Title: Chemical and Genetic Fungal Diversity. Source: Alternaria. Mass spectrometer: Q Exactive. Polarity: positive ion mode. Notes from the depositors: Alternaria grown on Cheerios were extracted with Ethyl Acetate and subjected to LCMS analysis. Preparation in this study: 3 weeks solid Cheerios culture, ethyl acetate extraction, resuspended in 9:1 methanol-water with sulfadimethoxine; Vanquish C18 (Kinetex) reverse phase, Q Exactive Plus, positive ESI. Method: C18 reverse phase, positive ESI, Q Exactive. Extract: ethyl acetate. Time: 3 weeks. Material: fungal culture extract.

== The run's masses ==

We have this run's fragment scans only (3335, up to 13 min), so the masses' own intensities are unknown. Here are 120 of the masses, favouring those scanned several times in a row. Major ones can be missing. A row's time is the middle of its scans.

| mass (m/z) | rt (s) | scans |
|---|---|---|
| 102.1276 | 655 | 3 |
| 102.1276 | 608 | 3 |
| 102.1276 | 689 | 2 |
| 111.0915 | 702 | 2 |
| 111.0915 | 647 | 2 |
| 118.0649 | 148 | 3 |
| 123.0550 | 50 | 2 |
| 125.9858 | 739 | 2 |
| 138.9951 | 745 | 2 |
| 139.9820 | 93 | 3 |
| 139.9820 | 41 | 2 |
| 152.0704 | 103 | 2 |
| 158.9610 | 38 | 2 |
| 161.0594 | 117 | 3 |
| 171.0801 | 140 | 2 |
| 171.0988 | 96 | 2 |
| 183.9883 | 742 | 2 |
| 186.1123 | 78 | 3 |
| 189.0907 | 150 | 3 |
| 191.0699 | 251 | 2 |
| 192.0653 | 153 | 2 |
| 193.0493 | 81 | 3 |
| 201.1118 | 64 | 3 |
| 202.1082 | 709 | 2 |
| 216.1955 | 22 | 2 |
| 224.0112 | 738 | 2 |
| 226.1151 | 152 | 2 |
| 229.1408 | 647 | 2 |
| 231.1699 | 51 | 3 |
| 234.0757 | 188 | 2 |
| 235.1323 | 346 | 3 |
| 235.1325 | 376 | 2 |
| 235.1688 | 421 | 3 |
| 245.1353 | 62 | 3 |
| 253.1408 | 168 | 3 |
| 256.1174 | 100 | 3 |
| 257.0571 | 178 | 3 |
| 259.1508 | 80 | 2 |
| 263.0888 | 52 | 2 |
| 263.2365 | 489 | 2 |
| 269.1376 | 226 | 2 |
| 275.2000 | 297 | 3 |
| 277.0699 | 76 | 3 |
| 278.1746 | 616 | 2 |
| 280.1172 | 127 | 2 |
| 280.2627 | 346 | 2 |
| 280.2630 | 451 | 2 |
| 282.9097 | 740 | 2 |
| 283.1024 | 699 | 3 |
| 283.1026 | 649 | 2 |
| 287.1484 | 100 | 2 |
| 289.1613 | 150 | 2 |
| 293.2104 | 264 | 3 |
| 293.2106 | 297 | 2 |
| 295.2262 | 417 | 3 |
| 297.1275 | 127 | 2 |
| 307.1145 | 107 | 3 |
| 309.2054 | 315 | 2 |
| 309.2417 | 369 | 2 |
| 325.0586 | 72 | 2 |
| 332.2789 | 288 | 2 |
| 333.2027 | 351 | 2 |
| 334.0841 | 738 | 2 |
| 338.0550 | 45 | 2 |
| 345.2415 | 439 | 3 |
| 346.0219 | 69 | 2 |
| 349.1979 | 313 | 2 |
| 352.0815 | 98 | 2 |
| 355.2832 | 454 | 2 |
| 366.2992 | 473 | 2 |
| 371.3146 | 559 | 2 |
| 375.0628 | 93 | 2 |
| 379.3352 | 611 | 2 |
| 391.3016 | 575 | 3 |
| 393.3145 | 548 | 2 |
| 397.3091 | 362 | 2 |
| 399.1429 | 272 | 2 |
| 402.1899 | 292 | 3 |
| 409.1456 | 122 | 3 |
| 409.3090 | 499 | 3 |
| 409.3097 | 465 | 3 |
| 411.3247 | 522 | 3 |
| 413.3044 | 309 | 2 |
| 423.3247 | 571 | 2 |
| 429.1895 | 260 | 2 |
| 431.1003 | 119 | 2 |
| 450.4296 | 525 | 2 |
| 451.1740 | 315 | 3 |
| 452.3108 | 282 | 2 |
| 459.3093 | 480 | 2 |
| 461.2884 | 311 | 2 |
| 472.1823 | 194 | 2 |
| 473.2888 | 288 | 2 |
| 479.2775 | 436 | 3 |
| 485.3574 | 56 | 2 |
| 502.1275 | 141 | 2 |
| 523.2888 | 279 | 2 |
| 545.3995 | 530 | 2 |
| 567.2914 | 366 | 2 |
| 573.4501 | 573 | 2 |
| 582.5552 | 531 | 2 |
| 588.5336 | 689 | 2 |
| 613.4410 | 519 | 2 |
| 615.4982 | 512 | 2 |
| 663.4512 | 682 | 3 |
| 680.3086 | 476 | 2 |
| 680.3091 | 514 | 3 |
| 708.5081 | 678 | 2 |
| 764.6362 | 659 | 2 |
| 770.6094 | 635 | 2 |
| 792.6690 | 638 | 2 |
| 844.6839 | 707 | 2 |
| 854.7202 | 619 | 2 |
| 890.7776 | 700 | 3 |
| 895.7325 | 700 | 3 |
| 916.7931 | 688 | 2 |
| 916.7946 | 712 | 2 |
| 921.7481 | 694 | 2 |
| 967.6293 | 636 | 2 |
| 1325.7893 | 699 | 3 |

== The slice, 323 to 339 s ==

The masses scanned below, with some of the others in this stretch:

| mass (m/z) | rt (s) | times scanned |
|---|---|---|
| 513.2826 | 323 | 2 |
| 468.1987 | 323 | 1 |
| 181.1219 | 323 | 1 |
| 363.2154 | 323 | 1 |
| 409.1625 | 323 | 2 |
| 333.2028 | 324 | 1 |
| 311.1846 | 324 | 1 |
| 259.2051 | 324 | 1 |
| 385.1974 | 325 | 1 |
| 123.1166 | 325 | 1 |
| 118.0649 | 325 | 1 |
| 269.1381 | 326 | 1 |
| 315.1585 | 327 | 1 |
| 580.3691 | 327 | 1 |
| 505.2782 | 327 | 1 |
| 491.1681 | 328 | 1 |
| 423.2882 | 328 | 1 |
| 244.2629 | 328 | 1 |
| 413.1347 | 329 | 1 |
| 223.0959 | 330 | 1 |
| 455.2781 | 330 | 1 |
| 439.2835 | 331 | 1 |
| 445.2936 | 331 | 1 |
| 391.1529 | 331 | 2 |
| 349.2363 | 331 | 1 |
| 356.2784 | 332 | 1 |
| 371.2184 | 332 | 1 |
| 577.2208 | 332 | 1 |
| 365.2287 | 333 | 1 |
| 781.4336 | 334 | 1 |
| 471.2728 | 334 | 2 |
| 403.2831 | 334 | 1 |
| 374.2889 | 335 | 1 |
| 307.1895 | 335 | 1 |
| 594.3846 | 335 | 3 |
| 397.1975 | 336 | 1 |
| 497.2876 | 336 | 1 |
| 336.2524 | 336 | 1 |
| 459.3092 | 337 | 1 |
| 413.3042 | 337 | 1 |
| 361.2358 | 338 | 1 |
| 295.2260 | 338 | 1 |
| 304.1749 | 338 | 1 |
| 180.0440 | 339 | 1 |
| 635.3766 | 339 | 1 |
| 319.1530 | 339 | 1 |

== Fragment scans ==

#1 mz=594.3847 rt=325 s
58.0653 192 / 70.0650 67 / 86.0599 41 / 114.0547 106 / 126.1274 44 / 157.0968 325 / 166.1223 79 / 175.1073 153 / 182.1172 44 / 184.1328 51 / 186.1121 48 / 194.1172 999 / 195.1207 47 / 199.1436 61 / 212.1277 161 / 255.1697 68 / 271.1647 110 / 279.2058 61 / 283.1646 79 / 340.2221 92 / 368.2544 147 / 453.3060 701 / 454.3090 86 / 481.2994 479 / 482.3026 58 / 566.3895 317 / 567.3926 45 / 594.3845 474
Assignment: C30H52N5O7+; most likely C30H51N5O7 as [M+H]+. No structure assigned. (p = 1.00). Likely class: Peptidomimetics.
Candidates for C30H51N5O7 [M+H]+, with the chance of each:
  11% Destruxin B, CCC(C)C1N=C(O)C2CCCN2C(=O)C(CC(C)C)OC(=O)CCN=C(O)C(C)N(C)C(=O)C(C(C)C)N(C)C1=O
  4% Bursaphelocide-B, CCC(C)C1N=C(O)C2CCCN2C(=O)C(C(C)CC)OC(=O)CCN=C(O)C(C)N(C)C(=O)C(C(C)C)N(C)C1=O
  85% none of these

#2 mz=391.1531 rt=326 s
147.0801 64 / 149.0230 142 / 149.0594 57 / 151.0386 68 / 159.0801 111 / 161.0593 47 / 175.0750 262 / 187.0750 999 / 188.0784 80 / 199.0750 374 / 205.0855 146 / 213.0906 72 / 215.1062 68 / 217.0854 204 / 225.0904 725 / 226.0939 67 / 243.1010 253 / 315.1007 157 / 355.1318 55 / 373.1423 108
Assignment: Ion formula C24H23O5+; adduct and structure open. (p = 0.98)

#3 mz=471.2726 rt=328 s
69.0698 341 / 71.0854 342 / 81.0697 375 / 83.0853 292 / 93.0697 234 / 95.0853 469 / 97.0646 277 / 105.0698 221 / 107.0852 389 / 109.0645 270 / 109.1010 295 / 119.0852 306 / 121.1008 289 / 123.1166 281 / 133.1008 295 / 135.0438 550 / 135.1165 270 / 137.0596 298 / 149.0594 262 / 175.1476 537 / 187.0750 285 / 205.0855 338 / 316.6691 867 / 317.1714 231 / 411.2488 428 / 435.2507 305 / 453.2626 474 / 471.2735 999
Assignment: Ion formula probably C28H39O6+. (p = 0.83)

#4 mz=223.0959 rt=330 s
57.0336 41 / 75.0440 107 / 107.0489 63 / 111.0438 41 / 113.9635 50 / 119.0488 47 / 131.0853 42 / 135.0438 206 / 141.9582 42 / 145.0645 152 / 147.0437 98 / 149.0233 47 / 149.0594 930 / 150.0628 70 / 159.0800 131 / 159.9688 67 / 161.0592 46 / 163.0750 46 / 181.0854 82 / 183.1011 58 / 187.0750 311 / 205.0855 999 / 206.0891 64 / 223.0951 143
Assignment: Ion formula C12H15O4+; adduct and structure open. (p = 1.00)

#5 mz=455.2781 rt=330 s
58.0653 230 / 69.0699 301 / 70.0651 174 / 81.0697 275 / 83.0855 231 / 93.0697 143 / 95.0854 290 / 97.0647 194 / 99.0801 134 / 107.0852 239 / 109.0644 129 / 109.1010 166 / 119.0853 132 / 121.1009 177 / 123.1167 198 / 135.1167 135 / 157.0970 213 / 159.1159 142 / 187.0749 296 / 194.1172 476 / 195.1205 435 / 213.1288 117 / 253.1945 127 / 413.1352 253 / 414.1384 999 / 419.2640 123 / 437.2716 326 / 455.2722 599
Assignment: By mass alone: 107.0852 C8H11+, 95.0854 C7H11+, 83.0855 C6H11+, 81.0697 C6H9+, 69.0699 C5H9+.

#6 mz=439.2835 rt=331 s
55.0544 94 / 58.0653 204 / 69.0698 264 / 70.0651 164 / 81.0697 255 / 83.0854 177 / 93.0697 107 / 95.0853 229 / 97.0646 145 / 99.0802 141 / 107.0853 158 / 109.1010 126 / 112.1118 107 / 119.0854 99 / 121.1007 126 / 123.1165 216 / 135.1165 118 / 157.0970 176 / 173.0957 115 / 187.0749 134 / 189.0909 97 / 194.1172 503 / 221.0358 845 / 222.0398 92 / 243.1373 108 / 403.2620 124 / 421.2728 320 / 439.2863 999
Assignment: Ranked ion formulas (unconfirmed): C21H39N6O2S+, score 0.12. Losses from the precursor: H2O to 421.2728, 2 H2O to 403.2620. By mass alone: 123.1165 C9H15+, 95.0853 C7H11+, 81.0697 C6H9+, 69.0698 C5H9+, 58.0653 C3H8N+.

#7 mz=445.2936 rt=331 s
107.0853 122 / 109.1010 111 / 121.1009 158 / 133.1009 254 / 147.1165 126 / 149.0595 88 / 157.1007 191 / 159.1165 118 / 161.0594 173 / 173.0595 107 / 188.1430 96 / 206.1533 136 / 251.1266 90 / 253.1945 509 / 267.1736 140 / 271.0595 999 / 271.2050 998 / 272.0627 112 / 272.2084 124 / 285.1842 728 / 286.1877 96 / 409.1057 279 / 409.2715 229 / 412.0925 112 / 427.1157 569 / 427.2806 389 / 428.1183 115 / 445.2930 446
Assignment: Ion formula probably C27H41O5+. (p = 0.89) Likely class: Steroids and steroid derivatives.

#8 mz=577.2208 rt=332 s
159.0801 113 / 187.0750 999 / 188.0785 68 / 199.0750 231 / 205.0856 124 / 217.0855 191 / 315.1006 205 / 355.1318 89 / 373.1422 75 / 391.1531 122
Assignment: Level 4: C36H32O7 | [M+H]+.

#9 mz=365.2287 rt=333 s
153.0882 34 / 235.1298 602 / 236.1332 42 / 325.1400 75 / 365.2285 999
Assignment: Ion formula probably C19H34NaO5+. Another ion of the same compound would help confirm this. (p = 0.82)

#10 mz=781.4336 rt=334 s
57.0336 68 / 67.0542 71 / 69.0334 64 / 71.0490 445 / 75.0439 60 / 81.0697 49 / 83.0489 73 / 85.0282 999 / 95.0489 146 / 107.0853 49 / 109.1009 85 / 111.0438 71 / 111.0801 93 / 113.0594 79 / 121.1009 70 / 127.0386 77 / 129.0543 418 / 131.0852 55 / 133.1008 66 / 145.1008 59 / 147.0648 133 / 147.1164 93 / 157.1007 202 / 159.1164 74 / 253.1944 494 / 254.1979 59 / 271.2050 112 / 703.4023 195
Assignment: C41H65O14+; most likely C41H64O14 as [M+H]+. No structure assigned. (p = 0.78) Likely class: Steroids and steroid derivatives.

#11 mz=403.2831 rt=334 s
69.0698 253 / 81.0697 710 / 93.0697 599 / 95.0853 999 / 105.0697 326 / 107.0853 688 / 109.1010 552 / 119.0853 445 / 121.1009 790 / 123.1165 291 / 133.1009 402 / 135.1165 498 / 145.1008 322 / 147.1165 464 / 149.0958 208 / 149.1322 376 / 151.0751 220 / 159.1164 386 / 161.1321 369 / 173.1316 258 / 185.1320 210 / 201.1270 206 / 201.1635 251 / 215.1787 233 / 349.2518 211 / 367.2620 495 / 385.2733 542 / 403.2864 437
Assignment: Tentatively terpestacin, CC1=CCC2(C)C(=O)C(O)=C(C(C)CO)C2CC=C(C)C(O)CCC(C)=CCC1 (C25H38O4, [M+H]+). (p = 0.51).
Candidates for C25H38O4 [M+H]+, with the chance of each:
  51% terpestacin, CC1=CCC2(C)C(=O)C(O)=C(C(C)CO)C2CC=C(C)C(O)CCC(C)=CCC1
  49% none of these

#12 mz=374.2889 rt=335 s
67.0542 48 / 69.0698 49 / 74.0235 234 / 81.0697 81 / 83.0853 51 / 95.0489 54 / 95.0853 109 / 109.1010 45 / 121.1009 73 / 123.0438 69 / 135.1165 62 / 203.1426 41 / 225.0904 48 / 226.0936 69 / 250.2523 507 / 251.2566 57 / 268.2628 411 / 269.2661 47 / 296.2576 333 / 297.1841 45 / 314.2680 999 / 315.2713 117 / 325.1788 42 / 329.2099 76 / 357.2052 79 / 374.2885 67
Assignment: C20H40NO5+; most likely C20H39NO5 as [M+H]+. No structure assigned. (p = 0.95). Likely class: Carboxylic acids and derivatives.
Candidates for C20H39NO5 [M+H]+, with the chance of each:
  12% CCCCCCCCCCCCCC(CC(O)C(N)C(=O)O)OC(C)=O (in silico)
  88% none of these

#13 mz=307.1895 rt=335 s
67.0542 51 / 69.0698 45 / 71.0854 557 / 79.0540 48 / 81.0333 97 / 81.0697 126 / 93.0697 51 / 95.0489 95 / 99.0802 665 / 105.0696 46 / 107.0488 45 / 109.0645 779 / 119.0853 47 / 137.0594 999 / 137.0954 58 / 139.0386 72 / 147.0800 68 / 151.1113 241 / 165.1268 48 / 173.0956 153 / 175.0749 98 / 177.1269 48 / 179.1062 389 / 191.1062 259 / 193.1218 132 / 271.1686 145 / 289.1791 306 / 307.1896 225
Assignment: Ion formula C18H27O4+; adduct and structure open. (p = 1.00)

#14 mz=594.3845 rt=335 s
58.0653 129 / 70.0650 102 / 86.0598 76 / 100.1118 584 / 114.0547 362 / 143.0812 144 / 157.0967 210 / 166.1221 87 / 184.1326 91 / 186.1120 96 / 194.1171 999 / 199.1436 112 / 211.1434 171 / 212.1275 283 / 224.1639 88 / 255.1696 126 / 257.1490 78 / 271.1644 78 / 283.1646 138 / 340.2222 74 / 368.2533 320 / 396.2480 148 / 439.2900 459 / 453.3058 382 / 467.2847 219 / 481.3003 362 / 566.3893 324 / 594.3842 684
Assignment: C30H52N5O7+; most likely C30H51N5O7 as [M+H]+. No structure assigned. (p = 1.00). Likely class: Peptidomimetics.
Candidates for C30H51N5O7 [M+H]+, with the chance of each:
  10% Destruxin B, CCC(C)C1N=C(O)C2CCCN2C(=O)C(CC(C)C)OC(=O)CCN=C(O)C(C)N(C)C(=O)C(C(C)C)N(C)C1=O
  5% Bursaphelocide-B, CCC(C)C1N=C(O)C2CCCN2C(=O)C(C(C)CC)OC(=O)CCN=C(O)C(C)N(C)C(=O)C(C(C)C)N(C)C1=O
  85% none of these

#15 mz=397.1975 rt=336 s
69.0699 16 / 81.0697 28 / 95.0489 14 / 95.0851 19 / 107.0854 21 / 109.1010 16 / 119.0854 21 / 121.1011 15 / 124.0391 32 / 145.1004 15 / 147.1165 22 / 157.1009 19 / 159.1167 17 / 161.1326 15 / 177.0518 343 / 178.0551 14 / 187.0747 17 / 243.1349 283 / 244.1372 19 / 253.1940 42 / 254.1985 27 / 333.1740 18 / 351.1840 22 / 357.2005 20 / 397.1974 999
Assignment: C22H30NaO5+; most likely C22H30O5 as [M+Na]+. No structure assigned. (p = 0.83)

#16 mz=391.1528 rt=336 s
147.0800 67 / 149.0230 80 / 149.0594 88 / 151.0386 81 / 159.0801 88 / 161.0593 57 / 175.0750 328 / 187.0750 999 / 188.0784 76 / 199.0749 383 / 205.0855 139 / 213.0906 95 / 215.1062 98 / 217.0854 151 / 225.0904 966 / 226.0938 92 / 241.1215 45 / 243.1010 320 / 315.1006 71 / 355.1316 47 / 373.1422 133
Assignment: C24H23O5+; most likely C24H22O5 as [M+H]+. No structure assigned. (p = 0.81)

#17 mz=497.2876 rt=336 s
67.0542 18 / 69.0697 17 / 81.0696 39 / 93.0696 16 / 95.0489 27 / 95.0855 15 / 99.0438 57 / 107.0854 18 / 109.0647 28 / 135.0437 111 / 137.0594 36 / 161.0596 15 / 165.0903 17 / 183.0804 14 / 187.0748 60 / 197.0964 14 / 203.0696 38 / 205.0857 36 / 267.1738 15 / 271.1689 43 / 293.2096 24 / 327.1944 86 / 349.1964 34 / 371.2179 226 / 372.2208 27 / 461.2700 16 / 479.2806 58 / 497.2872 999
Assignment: By mass alone: 137.0594 C8H9O2+, 109.0647 C7H9O+, 99.0438 C5H7O2+, 95.0489 C6H7O+, 81.0696 C6H9+.

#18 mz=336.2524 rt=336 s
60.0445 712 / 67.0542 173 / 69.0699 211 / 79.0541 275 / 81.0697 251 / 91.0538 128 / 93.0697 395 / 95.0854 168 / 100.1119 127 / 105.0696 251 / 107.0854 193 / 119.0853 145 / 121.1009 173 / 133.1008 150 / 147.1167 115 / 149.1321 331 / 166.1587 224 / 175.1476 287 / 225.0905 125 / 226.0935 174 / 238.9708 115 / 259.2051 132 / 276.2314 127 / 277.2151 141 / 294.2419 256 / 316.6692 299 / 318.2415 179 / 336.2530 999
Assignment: Ion formula C20H34NO3+; adduct and structure open. (p = 1.00)

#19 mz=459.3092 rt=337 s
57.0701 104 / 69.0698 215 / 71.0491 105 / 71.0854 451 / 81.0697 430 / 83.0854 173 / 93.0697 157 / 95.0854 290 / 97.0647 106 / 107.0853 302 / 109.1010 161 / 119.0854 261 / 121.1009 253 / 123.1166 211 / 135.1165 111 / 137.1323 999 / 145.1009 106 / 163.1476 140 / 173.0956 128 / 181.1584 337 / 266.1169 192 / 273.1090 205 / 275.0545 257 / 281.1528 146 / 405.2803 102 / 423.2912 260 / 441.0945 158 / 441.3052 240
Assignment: Ion formula probably C28H43O5+. (p = 0.81)

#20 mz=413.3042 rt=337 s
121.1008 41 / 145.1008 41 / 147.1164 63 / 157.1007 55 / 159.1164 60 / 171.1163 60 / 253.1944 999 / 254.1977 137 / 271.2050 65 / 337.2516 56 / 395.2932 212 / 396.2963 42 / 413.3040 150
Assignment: Ion formula C27H41O3+; adduct and structure open. (p = 0.99) Likely class: Steroids and steroid derivatives.

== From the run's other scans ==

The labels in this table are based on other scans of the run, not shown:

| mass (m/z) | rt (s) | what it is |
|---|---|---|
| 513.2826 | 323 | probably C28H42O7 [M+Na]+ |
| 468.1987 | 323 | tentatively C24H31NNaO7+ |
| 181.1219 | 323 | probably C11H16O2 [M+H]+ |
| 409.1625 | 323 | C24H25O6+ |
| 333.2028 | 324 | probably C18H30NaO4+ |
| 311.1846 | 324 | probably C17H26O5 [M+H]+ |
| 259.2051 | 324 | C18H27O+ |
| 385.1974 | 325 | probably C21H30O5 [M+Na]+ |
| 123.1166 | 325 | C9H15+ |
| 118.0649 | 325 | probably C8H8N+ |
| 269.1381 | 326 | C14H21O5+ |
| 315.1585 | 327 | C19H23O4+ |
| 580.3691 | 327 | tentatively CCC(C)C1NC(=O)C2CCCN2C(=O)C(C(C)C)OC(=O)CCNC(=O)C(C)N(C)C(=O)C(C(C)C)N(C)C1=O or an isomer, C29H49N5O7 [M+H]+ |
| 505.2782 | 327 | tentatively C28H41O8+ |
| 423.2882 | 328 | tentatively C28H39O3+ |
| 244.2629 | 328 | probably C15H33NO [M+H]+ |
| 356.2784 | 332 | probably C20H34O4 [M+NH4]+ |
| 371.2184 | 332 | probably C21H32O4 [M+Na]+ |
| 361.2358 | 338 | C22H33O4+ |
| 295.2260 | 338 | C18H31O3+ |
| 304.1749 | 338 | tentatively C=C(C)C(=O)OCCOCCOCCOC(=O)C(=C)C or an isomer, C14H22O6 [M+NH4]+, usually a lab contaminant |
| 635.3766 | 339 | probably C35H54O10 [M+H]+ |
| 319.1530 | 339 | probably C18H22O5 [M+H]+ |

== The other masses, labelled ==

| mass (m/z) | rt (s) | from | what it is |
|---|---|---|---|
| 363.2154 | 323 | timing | probably [M+H]+ of the molecule that gives 385.1974 (C21H30O5) |
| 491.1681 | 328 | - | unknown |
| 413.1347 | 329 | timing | probably [M+Na]+ of the molecule that gives 391.1529 (C24H22O5) |
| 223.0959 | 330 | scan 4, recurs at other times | C12H15O4+ (perhaps background, or a peak's tail) |
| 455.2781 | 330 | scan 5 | unknown |
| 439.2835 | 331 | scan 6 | unknown |
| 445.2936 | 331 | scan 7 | tentatively C27H41O5+ |
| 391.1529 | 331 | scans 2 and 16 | probably C24H22O5 [M+H]+ |
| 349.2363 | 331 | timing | probably [M+H]+ of the molecule that gives 371.2184 (C21H32O4) |
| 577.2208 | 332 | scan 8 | probably C36H32O7 [M+H]+ |
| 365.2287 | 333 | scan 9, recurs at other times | tentatively C19H34NaO5+ (perhaps background, or a peak's tail) |
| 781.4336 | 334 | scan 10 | probably C41H64O14 [M+H]+ |
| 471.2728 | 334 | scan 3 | tentatively C28H39O6+ |
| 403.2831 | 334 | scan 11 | tentatively terpestacin, C25H38O4 [M+H]+ |
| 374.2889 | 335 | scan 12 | probably C20H39NO5 [M+H]+ |
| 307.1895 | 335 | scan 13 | C18H27O4+ |
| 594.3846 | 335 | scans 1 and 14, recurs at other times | probably C30H51N5O7 [M+H]+ (perhaps background, or a peak's tail) |
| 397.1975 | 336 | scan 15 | probably C22H30O5 [M+Na]+ |
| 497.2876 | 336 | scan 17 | unknown |
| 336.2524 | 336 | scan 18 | C20H34NO3+ |
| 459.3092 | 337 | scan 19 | tentatively C28H43O5+ |
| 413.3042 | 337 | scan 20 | C27H41O3+ |
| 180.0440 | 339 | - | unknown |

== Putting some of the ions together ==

- At 325 s, 2 masses probably come from one molecule, C21H30O5: 385.1974 [M+Na]+ and 363.2154 [M+H]+.
- At 331 s, 2 masses probably come from one molecule, C24H22O5: 391.1529 [M+H]+ and 413.1347 [M+Na]+.
- At 332 s, 2 masses probably come from one molecule, C21H32O4: 371.2184 [M+Na]+ and 349.2363 [M+H]+.